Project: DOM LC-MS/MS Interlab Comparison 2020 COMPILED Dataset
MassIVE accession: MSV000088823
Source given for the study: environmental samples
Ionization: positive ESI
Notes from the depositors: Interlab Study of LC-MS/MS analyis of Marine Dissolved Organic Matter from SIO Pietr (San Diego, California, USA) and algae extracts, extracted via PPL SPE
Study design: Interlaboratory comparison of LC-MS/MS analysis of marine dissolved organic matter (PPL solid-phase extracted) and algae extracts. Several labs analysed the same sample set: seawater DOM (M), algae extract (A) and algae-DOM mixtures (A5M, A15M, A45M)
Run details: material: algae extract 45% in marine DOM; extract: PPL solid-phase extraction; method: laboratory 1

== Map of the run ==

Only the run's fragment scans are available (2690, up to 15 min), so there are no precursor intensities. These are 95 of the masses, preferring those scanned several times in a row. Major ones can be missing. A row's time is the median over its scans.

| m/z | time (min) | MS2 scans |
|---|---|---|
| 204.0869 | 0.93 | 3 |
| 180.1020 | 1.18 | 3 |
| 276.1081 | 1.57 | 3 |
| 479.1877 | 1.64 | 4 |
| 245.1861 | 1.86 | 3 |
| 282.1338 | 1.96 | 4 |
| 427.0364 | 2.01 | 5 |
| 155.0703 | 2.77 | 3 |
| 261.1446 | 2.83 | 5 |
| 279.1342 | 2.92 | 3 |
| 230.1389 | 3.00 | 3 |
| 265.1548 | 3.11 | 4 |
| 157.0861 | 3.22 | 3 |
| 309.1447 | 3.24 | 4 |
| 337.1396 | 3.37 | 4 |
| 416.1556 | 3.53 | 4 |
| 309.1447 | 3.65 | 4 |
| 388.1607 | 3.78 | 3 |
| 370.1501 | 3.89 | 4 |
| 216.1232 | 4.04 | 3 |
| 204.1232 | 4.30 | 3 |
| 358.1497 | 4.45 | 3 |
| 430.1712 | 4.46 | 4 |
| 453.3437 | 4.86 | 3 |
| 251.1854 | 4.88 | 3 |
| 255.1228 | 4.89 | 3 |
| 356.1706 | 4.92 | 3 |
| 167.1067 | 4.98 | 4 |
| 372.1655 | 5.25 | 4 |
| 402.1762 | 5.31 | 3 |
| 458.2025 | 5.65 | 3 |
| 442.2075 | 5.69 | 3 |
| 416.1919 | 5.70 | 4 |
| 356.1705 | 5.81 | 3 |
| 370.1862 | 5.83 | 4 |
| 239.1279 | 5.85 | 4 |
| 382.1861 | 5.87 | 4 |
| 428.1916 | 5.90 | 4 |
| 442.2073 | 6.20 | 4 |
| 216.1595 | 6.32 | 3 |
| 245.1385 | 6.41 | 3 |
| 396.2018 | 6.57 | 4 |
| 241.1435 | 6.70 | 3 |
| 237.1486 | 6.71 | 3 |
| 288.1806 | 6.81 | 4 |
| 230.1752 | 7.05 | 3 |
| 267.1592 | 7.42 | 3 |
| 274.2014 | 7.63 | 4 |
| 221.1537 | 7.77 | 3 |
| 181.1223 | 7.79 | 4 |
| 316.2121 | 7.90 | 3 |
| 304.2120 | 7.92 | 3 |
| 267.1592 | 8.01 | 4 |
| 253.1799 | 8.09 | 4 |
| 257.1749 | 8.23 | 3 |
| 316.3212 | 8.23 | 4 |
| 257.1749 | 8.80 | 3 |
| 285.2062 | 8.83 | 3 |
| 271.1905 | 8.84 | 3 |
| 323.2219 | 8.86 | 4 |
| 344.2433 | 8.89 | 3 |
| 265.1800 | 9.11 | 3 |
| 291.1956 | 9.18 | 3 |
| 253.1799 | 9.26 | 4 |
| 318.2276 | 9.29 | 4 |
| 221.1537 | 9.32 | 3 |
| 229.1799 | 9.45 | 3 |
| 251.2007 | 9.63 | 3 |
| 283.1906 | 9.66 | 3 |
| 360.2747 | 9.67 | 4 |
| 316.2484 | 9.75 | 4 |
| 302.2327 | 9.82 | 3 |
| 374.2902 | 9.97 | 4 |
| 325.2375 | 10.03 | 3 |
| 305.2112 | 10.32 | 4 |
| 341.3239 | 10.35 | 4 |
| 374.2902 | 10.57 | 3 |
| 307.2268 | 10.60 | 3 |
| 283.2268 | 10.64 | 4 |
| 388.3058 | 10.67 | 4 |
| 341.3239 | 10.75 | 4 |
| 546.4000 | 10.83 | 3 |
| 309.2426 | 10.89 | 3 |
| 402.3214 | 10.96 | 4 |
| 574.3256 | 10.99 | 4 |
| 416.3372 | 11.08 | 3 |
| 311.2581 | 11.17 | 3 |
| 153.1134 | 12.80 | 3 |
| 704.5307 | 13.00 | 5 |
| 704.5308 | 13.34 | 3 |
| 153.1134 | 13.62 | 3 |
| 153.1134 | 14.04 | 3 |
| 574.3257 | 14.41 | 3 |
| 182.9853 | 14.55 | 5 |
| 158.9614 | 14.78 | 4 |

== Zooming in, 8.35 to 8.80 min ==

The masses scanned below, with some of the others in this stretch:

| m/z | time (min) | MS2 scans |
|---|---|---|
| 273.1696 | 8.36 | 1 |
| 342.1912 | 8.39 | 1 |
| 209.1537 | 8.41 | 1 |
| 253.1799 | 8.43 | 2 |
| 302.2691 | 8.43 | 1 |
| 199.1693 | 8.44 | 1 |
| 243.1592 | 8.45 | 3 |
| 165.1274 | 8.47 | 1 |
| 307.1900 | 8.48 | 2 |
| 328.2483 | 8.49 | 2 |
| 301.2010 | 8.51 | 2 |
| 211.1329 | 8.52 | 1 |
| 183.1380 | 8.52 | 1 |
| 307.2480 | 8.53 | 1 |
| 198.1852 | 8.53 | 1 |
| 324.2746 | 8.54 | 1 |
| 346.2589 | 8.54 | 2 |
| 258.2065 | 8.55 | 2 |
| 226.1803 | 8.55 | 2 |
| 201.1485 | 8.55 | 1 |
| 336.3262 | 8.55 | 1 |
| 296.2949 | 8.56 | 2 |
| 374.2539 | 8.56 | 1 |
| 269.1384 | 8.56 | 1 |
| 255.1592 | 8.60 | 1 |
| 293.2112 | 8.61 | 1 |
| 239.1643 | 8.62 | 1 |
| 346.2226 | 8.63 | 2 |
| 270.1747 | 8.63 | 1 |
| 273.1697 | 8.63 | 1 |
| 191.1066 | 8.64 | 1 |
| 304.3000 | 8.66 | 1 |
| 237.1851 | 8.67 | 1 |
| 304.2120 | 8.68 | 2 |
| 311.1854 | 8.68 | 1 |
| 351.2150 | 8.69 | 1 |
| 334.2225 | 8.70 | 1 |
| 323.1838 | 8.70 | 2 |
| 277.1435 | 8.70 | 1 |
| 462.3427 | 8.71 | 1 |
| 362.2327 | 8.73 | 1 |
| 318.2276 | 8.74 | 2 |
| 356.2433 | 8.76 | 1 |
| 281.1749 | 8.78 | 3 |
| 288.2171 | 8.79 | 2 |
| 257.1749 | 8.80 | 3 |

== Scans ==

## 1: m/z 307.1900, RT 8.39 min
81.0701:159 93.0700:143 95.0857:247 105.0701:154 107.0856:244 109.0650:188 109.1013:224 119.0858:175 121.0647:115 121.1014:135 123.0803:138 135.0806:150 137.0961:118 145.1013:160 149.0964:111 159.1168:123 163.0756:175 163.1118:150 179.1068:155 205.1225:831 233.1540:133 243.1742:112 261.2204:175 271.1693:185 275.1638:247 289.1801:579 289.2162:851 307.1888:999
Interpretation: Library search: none. No confident formula. Precursor loses H2O to 289.1801, CH4O to 275.1638, 2 H2O to 271.1693, CH2O2 + H2O to 243.1742. Fragments with one fitting formula: 163.1118 C11H15O+, 159.1168 C12H15+, 149.0964 C10H13O+, 145.1013 C11H13+, 137.0961 C9H13O+, 135.0806 C9H11O+, 123.0803 C8H11O+, 121.0647 C8H9O+, 119.0858 C9H11+, 109.1013 C8H13+, 109.0650 C7H9O+, 107.0856 C8H11+, 105.0701 C8H9+, 95.0857 C7H11+, 93.0700 C7H9+, 81.0701 C6H9+.

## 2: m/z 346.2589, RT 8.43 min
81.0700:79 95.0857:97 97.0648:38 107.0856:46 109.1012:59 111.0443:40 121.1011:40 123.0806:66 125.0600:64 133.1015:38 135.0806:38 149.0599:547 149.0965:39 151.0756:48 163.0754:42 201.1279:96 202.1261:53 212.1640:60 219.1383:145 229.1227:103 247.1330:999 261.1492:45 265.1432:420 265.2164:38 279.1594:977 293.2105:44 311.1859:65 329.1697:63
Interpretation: Ion formula probably C18H36NO5+. Much of the strong signal is not assigned to this ion.

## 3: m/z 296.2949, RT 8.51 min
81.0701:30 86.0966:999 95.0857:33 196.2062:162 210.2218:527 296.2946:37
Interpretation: C19H38NO+; most likely C19H37NO as [M+H]+. No structure assigned.
Assigned peaks: m/z 86.0966 C5H12N+ | m/z 196.2062 C13H26N+ | m/z 210.2218 C14H28N+ loss of C5H10O | m/z 296.2946 C19H38NO+ (precursor)

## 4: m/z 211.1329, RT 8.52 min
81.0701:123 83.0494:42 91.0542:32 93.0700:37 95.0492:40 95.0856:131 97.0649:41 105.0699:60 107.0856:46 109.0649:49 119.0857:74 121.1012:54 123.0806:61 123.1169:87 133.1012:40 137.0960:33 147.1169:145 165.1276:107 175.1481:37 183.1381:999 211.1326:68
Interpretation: Ion formula C12H19O3+; adduct and structure open.
Assigned peaks: m/z 81.0701 C6H9+ | m/z 83.0494 C5H7O+ | m/z 95.0492 C6H7O+ | m/z 95.0856 C7H11+ | m/z 97.0649 C6H9O+ | m/z 105.0699 C8H9+ | m/z 107.0856 C8H11+ | m/z 109.0649 C7H9O+ | m/z 119.0857 C9H11+ loss of C3H8O3 | m/z 123.0806 C8H11O+ loss of C4H8O2 | m/z 123.1169 C9H15+ loss of C3H4O3 | m/z 133.1012 C10H13+ loss of C2H6O3 | m/z 147.1169 C11H15+ loss of CH2O2 + H2O | m/z 165.1276 C11H17O+ loss of CH2O2 | m/z 183.1381 C11H19O2+ loss of CO | m/z 211.1326 C12H19O3+ (precursor)

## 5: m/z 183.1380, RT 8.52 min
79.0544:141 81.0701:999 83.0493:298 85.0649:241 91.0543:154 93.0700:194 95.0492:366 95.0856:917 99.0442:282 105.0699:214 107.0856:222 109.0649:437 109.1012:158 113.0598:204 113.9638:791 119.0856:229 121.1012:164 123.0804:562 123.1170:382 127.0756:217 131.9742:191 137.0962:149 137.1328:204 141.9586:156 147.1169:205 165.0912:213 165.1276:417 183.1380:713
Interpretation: C11H19O2+; most likely C11H18O2 as [M+H]+. No structure assigned.
Assigned peaks: m/z 79.0544 C6H7+ | m/z 81.0701 C6H9+ | m/z 83.0493 C5H7O+ | m/z 85.0649 C5H9O+ loss of C6H10O | m/z 91.0543 C7H7+ | m/z 93.0700 C7H9+ loss of C4H10O2 | m/z 95.0492 C6H7O+ loss of C5H12O | m/z 95.0856 C7H11+ loss of C4H8O2 | m/z 99.0442 C5H7O2+ loss of C6H12 | m/z 105.0699 C8H9+ | m/z 107.0856 C8H11+ loss of C3H8O2 | m/z 109.0649 C7H9O+ loss of C4H10O | m/z 109.1012 C8H13+ loss of C3H6O2 | m/z 113.0598 C6H9O2+ loss of C5H10 | m/z 119.0856 C9H11+ | m/z 123.0804 C8H11O+ loss of C3H8O | m/z 123.1170 C9H15+ loss of C2H4O2 | m/z 127.0756 C7H11O2+ loss of C4H8 | m/z 137.0962 C9H13O+ loss of C2H6O | m/z 137.1328 C10H17+ loss of CH2O2 | m/z 147.1169 C11H15+ loss of 2 H2O | m/z 165.1276 C11H17O+ loss of H2O | m/z 183.1380 C11H19O2+ (precursor)

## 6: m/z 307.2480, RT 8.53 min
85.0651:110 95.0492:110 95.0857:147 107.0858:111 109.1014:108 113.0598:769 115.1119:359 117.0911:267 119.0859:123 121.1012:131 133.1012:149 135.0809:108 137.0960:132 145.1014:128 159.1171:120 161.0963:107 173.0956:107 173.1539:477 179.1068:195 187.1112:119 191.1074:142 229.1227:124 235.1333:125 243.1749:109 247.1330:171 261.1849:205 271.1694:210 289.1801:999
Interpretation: C16H35O5+; most likely C16H34O5 as [M+H]+. No structure assigned. A better scan would help confirm this.
Assigned peaks: m/z 85.0651 C5H9O+ | m/z 95.0492 C6H7O+ | m/z 95.0857 C7H11+ | m/z 107.0858 C8H11+ | m/z 109.1014 C8H13+ | m/z 113.0598 C6H9O2+ | m/z 115.1119 C7H15O+ | m/z 117.0911 C6H13O2+ | m/z 119.0859 C9H11+ | m/z 133.1012 C10H13+ | m/z 135.0809 C9H11O+ | m/z 137.0960 C9H13O+ | m/z 145.1014 C11H13+ | m/z 159.1171 C12H15+ | m/z 173.1539 C10H21O2+
Possible structures for C16H34O5 [M+H]+ (probability): CCCCOCC(C)OCC(C)OCC(C)OCC(C)O 0.08 | 2-[2-[2-(2-butoxypropoxy)propoxy]propoxy]propan-1-ol, CCCCOC(C)COC(C)COC(C)COC(C)CO 0.03 | none of these 0.89

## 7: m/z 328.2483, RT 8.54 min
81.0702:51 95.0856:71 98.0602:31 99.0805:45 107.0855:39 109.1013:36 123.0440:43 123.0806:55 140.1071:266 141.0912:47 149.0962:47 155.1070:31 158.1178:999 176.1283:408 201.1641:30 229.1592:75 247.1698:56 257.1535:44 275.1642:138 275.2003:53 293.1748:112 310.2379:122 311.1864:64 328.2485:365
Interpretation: [M+H]+ of C18H33NO4; probably CC(C)CC1NC(=O)CCCCCCCC(C)OC(=O)CC1O or a near isomer.
Assigned peaks: m/z 81.0702 C6H9+ | m/z 95.0856 C7H11+ | m/z 99.0805 C6H11O+ | m/z 123.0440 C7H7O2+ | m/z 123.0806 C8H11O+ | m/z 140.1071 C8H14NO+ | m/z 141.0912 C8H13O2+ | m/z 149.0962 C10H13O+ | m/z 158.1178 C8H16NO2+ | m/z 176.1283 C8H18NO3+ | m/z 229.1592 C16H21O+ | m/z 247.1698 C16H23O2+ | m/z 275.2003 C18H27O2+ loss of 2 H2O + NH3 | m/z 310.2379 C18H32NO3+ loss of H2O | m/z 328.2485 C18H34NO4+ (precursor)

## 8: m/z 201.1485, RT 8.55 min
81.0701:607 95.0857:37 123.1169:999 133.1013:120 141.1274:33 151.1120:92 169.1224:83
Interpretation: C11H21O3+; most likely C11H20O3 as [M+H]+. No structure assigned.
Assigned peaks: m/z 81.0701 C6H9+ | m/z 123.1169 C9H15+ loss of C2H6O3 | m/z 133.1013 C10H13+ | m/z 151.1120 C10H15O+ | m/z 169.1224 C10H17O2+ loss of CH4O

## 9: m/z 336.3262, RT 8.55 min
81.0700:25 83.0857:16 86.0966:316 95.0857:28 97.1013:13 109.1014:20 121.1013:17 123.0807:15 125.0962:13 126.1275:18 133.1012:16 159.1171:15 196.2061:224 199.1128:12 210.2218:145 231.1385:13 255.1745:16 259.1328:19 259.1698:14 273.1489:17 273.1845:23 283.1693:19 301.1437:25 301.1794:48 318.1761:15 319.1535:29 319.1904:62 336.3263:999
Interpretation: C22H42NO+; most likely C22H41NO as [M+H]+. No structure assigned.
Assigned peaks: m/z 81.0700 C6H9+ | m/z 83.0857 C6H11+ | m/z 86.0966 C5H12N+ | m/z 95.0857 C7H11+ | m/z 97.1013 C7H13+ | m/z 109.1014 C8H13+ | m/z 123.0807 C8H11O+ | m/z 125.0962 C8H13O+ | m/z 126.1275 C8H16N+ | m/z 133.1012 C10H13+ | m/z 159.1171 C12H15+ | m/z 196.2061 C13H26N+ | m/z 210.2218 C14H28N+ | m/z 336.3263 C22H42NO+ (precursor)

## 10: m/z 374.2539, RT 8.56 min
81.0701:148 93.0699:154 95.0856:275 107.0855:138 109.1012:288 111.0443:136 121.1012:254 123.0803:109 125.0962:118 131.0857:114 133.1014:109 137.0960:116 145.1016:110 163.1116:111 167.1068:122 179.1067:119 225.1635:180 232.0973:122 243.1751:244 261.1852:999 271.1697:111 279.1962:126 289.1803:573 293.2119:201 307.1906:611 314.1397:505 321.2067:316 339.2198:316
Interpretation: C19H36NO6+; most likely C19H32O6 as [M+NH4]+. No structure assigned.
Assigned peaks: m/z 81.0701 C6H9+ | m/z 93.0699 C7H9+ | m/z 95.0856 C7H11+ | m/z 107.0855 C8H11+ | m/z 109.1012 C8H13+ | m/z 111.0443 C6H7O2+ | m/z 123.0803 C8H11O+ | m/z 125.0962 C8H13O+ | m/z 131.0857 C10H11+ | m/z 133.1014 C10H13+ | m/z 137.0960 C9H13O+ | m/z 145.1016 C11H13+ | m/z 163.1116 C11H15O+ | m/z 167.1068 C10H15O2+ | m/z 179.1067 C11H15O2+ | m/z 225.1635 C17H21+ | m/z 243.1751 C17H23O+ | m/z 261.1852 C17H25O2+ | m/z 271.1697 C18H23O2+ | m/z 279.1962 C17H27O3+ | m/z 289.1803 C18H25O3+ | m/z 293.2119 C18H29O3+ | m/z 307.1906 C18H27O4+ | m/z 321.2067 C19H29O4+ loss of 2 H2O + NH3

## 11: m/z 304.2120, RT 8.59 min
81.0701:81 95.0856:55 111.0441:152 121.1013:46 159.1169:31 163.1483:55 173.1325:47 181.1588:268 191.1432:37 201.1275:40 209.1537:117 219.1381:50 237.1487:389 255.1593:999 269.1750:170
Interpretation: Ion formula C15H30NO5+; adduct and structure open.
Assigned peaks: m/z 81.0701 C6H9+ | m/z 95.0856 C7H11+ | m/z 111.0441 C6H7O2+ | m/z 163.1483 C12H19+ | m/z 173.1325 C13H17+ | m/z 181.1588 C12H21O+ | m/z 209.1537 C13H21O2+ | m/z 219.1381 C14H19O2+ | m/z 237.1487 C14H21O3+ | m/z 255.1593 C14H23O4+ | m/z 269.1750 C15H25O4+ loss of H2O + NH3

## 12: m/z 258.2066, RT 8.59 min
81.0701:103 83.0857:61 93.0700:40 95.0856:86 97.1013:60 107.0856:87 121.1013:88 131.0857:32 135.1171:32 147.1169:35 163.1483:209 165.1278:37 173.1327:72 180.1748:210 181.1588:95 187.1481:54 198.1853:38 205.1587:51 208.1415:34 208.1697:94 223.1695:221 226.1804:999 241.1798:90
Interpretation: Ion formula C14H28NO3+; adduct and structure open. Class: Fatty Acyls.
Assigned peaks: m/z 81.0701 C6H9+ | m/z 83.0857 C6H11+ | m/z 95.0856 C7H11+ | m/z 97.1013 C7H13+ | m/z 107.0856 C8H11+ | m/z 163.1483 C12H19+ | m/z 173.1327 C13H17+ | m/z 180.1748 C12H22N+ loss of C2H6O3 | m/z 181.1588 C12H21O+ loss of C2H7NO2 | m/z 187.1481 C14H19+ | m/z 205.1587 C14H21O+ loss of 2 H2O + NH3 | m/z 208.1697 C13H22NO+ | m/z 223.1695 C14H23O2+ loss of H2O + NH3 | m/z 226.1804 C13H24NO2+ loss of CH4O | m/z 241.1798 C14H25O3+ loss of NH3

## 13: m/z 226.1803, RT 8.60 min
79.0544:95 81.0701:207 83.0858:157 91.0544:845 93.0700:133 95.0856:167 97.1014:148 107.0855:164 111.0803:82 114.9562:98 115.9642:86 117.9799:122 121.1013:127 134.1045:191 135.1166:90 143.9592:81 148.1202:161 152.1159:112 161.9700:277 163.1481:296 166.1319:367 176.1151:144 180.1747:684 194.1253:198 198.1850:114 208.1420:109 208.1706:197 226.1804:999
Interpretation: Ion formula C13H24NO2+; adduct and structure open.
Assigned peaks: m/z 79.0544 C6H7+ | m/z 81.0701 C6H9+ | m/z 83.0858 C6H11+ | m/z 91.0544 C7H7+ | m/z 93.0700 C7H9+ | m/z 95.0856 C7H11+ | m/z 97.1014 C7H13+ | m/z 107.0855 C8H11+ | m/z 111.0803 C7H11O+ | m/z 135.1166 C10H15+ loss of C3H9NO2 | m/z 163.1481 C12H19+ loss of CH5NO2 | m/z 180.1747 C12H22N+ loss of CH2O2 | m/z 198.1850 C12H24NO+ loss of CO | m/z 208.1706 C13H22NO+ loss of H2O | m/z 226.1804 C13H24NO2+ (precursor)

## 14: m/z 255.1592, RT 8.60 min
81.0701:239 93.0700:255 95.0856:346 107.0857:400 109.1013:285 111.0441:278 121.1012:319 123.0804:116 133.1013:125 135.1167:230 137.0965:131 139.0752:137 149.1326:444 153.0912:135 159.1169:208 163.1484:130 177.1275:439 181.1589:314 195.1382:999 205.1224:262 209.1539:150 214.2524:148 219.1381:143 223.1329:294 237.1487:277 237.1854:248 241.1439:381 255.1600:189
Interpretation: Ion formula C14H23O4+; adduct and structure open.
Assigned peaks: m/z 81.0701 C6H9+ | m/z 93.0700 C7H9+ | m/z 95.0856 C7H11+ | m/z 107.0857 C8H11+ | m/z 109.1013 C8H13+ | m/z 111.0441 C6H7O2+ | m/z 123.0804 C8H11O+ | m/z 133.1013 C10H13+ | m/z 135.1167 C10H15+ | m/z 137.0965 C9H13O+ | m/z 139.0752 C8H11O2+ | m/z 149.1326 C11H17+ | m/z 153.0912 C9H13O2+ | m/z 159.1169 C12H15+ | m/z 163.1484 C12H19+ loss of C2H4O4 | m/z 177.1275 C12H17O+ loss of C2H6O3 | m/z 181.1589 C12H21O+ loss of C2H2O3 | m/z 195.1382 C12H19O2+ loss of C2H4O2 | m/z 205.1224 C13H17O2+ | m/z 209.1539 C13H21O2+ loss of CH2O2 | m/z 219.1381 C14H19O2+ loss of 2 H2O | m/z 223.1329 C13H19O3+ loss of CH4O | m/z 237.1487 C14H21O3+ loss of H2O | m/z 241.1439 C13H21O4+ loss of CH2 | m/z 255.1600 C14H23O4+ (precursor)

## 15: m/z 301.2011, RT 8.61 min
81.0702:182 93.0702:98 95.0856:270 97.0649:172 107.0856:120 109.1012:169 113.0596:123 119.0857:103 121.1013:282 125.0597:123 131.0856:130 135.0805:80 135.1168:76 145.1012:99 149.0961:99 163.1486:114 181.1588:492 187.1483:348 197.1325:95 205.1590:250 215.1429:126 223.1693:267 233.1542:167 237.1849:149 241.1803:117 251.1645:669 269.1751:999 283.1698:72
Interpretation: C16H29O5+; most likely C16H28O5 as [M+H]+. No structure assigned.
Assigned peaks: m/z 81.0702 C6H9+ | m/z 93.0702 C7H9+ | m/z 95.0856 C7H11+ | m/z 97.0649 C6H9O+ | m/z 107.0856 C8H11+ | m/z 109.1012 C8H13+ | m/z 113.0596 C6H9O2+ | m/z 119.0857 C9H11+ | m/z 125.0597 C7H9O2+ | m/z 131.0856 C10H11+ | m/z 135.0805 C9H11O+ | m/z 135.1168 C10H15+ | m/z 145.1012 C11H13+ | m/z 149.0961 C10H13O+ | m/z 163.1486 C12H19+ | m/z 181.1588 C12H21O+ | m/z 187.1483 C14H19+ | m/z 197.1325 C15H17+ | m/z 205.1590 C14H21O+ | m/z 215.1429 C15H19O+ | m/z 223.1693 C14H23O2+ loss of C2H6O3 | m/z 233.1542 C15H21O2+ | m/z 237.1849 C15H25O2+ loss of CH2O2 + H2O | m/z 241.1803 C14H25O3+ loss of C2H4O2 | m/z 251.1645 C15H23O3+ | m/z 269.1751 C15H25O4+ loss of CH4O

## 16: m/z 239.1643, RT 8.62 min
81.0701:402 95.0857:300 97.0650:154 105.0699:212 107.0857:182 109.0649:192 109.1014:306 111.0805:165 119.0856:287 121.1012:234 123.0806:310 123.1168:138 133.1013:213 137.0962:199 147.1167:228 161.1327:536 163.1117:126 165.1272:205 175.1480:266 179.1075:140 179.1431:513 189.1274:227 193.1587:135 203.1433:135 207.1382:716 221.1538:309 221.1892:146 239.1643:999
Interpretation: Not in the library, but it fragments like Methyl jasmonate (CCC=CCC1C(=O)CCC1CC(=O)OC) offset by +14.0157 = +CH2. So [M+H]+ of C14H22O3. The scaffold is a hypothesis.
Assigned peaks: m/z 81.0701 C6H9+ | m/z 95.0857 C7H11+ | m/z 97.0650 C6H9O+ | m/z 105.0699 C8H9+ | m/z 107.0857 C8H11+ | m/z 109.0649 C7H9O+ | m/z 109.1014 C8H13+ | m/z 111.0805 C7H11O+ | m/z 119.0856 C9H11+ | m/z 123.0806 C8H11O+ | m/z 123.1168 C9H15+ | m/z 133.1013 C10H13+ | m/z 137.0962 C9H13O+ | m/z 147.1167 C11H15+ loss of C3H8O3 | m/z 161.1327 C12H17+ loss of C2H6O3 | m/z 163.1117 C11H15O+ loss of C3H8O2 | m/z 165.1272 C11H17O+ loss of C3H6O2 | m/z 175.1480 C13H19+ loss of CH2O2 + H2O | m/z 179.1075 C11H15O2+ loss of C3H8O | m/z 179.1431 C12H19O+ loss of C2H4O2 | m/z 189.1274 C13H17O+ | m/z 203.1433 C14H19O+ loss of 2 H2O | m/z 207.1382 C13H19O2+ loss of CH4O | m/z 221.1538 C14H21O2+ loss of H2O | m/z 239.1643 C14H23O3+ (precursor)

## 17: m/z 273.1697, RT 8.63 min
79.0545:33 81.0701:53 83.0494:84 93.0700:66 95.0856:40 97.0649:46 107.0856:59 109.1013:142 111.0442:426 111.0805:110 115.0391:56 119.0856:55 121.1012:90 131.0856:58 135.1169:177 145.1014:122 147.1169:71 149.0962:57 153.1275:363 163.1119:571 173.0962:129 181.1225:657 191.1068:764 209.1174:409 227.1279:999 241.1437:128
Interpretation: C14H25O5+; most likely C14H24O5 as [M+H]+. No structure assigned.
Assigned peaks: m/z 81.0701 C6H9+ | m/z 83.0494 C5H7O+ | m/z 93.0700 C7H9+ | m/z 97.0649 C6H9O+ | m/z 107.0856 C8H11+ | m/z 109.1013 C8H13+ | m/z 111.0442 C6H7O2+ | m/z 111.0805 C7H11O+ | m/z 115.0391 C5H7O3+ | m/z 119.0856 C9H11+ | m/z 131.0856 C10H11+ | m/z 135.1169 C10H15+ | m/z 145.1014 C11H13+ | m/z 147.1169 C11H15+ | m/z 149.0962 C10H13O+ | m/z 153.1275 C10H17O+ | m/z 163.1119 C11H15O+ | m/z 173.0962 C12H13O+ | m/z 181.1225 C11H17O2+ loss of C3H8O3 | m/z 191.1068 C12H15O2+ | m/z 209.1174 C12H17O3+ | m/z 227.1279 C12H19O4+ loss of C2H6O | m/z 241.1437 C13H21O4+ loss of CH4O

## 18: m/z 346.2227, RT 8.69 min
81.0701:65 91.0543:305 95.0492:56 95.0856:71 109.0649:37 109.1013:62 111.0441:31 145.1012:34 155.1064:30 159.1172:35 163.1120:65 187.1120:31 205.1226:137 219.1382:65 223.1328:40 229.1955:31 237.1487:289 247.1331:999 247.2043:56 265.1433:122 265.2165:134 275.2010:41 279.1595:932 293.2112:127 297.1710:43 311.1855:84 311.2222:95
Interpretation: C17H32NO6+; most likely C17H28O6 as [M+NH4]+. No structure assigned.
Assigned peaks: m/z 81.0701 C6H9+ | m/z 91.0543 C7H7+ | m/z 95.0492 C6H7O+ | m/z 95.0856 C7H11+ | m/z 109.1013 C8H13+ | m/z 163.1120 C11H15O+ | m/z 219.1382 C14H19O2+ | m/z 237.1487 C14H21O3+ | m/z 247.1331 C15H19O3+ | m/z 265.1433 C15H21O4+ | m/z 279.1595 C16H23O4+ | m/z 297.1710 C16H25O5+ | m/z 311.1855 C17H27O5+ loss of H2O + NH3

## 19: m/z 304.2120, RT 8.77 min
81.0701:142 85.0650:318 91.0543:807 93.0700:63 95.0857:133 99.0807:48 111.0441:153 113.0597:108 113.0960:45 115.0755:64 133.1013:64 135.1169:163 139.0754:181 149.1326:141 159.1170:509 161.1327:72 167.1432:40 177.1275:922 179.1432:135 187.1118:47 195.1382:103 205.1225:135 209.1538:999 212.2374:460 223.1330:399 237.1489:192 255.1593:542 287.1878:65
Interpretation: Ion formula C15H30NO5+; adduct and structure open.
Assigned peaks: m/z 81.0701 C6H9+ | m/z 85.0650 C5H9O+ | m/z 91.0543 C7H7+ | m/z 93.0700 C7H9+ | m/z 95.0857 C7H11+ | m/z 99.0807 C6H11O+ | m/z 111.0441 C6H7O2+ | m/z 113.0597 C6H9O2+ | m/z 113.0960 C7H13O+ | m/z 115.0755 C6H11O2+ | m/z 133.1013 C10H13+ | m/z 135.1169 C10H15+ | m/z 139.0754 C8H11O2+ | m/z 149.1326 C11H17+ | m/z 159.1170 C12H15+ | m/z 161.1327 C12H17+ | m/z 167.1432 C11H19O+ | m/z 177.1275 C12H17O+ | m/z 179.1432 C12H19O+ | m/z 187.1118 C13H15O+ | m/z 195.1382 C12H19O2+ | m/z 205.1225 C13H17O2+ | m/z 209.1538 C13H21O2+ | m/z 223.1330 C13H19O3+ | m/z 237.1489 C14H21O3+ | m/z 255.1593 C14H23O4+

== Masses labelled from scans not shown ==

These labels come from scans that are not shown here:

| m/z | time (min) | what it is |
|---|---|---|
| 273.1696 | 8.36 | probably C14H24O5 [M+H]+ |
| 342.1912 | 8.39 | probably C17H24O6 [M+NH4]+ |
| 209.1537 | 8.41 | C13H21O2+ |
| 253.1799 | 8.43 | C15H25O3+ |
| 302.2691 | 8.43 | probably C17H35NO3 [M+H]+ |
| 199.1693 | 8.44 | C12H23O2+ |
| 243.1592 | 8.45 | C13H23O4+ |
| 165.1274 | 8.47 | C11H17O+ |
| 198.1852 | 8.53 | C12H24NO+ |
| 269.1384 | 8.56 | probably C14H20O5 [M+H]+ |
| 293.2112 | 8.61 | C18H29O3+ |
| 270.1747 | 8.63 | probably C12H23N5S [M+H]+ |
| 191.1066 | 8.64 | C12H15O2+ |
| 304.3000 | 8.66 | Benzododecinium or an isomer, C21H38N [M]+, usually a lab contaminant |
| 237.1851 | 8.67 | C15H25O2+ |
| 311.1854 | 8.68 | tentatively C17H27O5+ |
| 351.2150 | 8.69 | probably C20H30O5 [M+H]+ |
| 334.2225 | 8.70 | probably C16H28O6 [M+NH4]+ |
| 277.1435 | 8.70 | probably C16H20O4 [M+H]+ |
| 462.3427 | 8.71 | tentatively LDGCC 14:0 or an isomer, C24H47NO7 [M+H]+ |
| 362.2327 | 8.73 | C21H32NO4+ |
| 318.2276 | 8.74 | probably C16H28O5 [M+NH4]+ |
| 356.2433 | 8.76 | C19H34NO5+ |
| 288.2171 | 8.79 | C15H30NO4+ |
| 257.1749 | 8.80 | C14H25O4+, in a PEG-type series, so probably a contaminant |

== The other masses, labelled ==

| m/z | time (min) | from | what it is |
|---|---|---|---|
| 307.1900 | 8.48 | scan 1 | unknown |
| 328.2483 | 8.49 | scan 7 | likely CC(C)CC1NC(=O)CCCCCCCC(C)OC(=O)CC1O or an isomer, C18H33NO4 [M+H]+ |
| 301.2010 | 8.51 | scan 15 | probably C16H28O5 [M+H]+, in a PEG-type series, so probably a contaminant |
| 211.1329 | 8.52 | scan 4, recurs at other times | C12H19O3+ (perhaps background, or a peak's tail) |
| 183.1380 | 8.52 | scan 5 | probably C11H18O2 [M+H]+ |
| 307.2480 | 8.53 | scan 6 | probably C16H34O5 [M+H]+ |
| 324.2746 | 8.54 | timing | probably [M+NH4]+ of the molecule that gives 307.2480 (C16H34O5) |
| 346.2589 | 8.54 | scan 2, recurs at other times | tentatively C18H36NO5+ (the spectrum may be mixed) (perhaps background, or a peak's tail) |
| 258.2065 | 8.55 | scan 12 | C14H28NO3+ |
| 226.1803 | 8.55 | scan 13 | C13H24NO2+ |
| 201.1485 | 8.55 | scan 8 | probably C11H20O3 [M+H]+ |
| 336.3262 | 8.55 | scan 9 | probably C22H41NO [M+H]+ |
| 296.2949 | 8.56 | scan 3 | probably C19H37NO [M+H]+ |
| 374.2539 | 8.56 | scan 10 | probably C19H32O6 [M+NH4]+ |
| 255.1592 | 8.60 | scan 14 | C14H23O4+ |
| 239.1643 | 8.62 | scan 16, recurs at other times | probably C14H22O3 [M+H]+ (perhaps background, or a peak's tail) |
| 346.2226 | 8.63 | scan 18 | probably C17H28O6 [M+NH4]+ |
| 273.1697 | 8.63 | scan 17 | probably C14H24O5 [M+H]+ |
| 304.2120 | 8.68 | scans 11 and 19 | C15H30NO5+ |
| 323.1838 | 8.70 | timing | probably [M+Na]+ of the molecule that gives 318.2276 (C16H28O5) |
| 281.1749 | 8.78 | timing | probably [M+H-2H2O]+ of the molecule that gives 334.2225 (C16H28O6) |

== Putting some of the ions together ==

- At 8.53 min, 2 masses probably come from one molecule, C16H34O5: 307.2480 [M+H]+ and 324.2746 [M+NH4]+.
- At 8.70 min, 2 masses probably come from one molecule, C16H28O6: 334.2225 [M+NH4]+ and 281.1749 [M+H-2H2O]+.
- At 8.74 min, 2 masses probably come from one molecule, C16H28O5: 318.2276 [M+NH4]+ and 323.1838 [M+Na]+.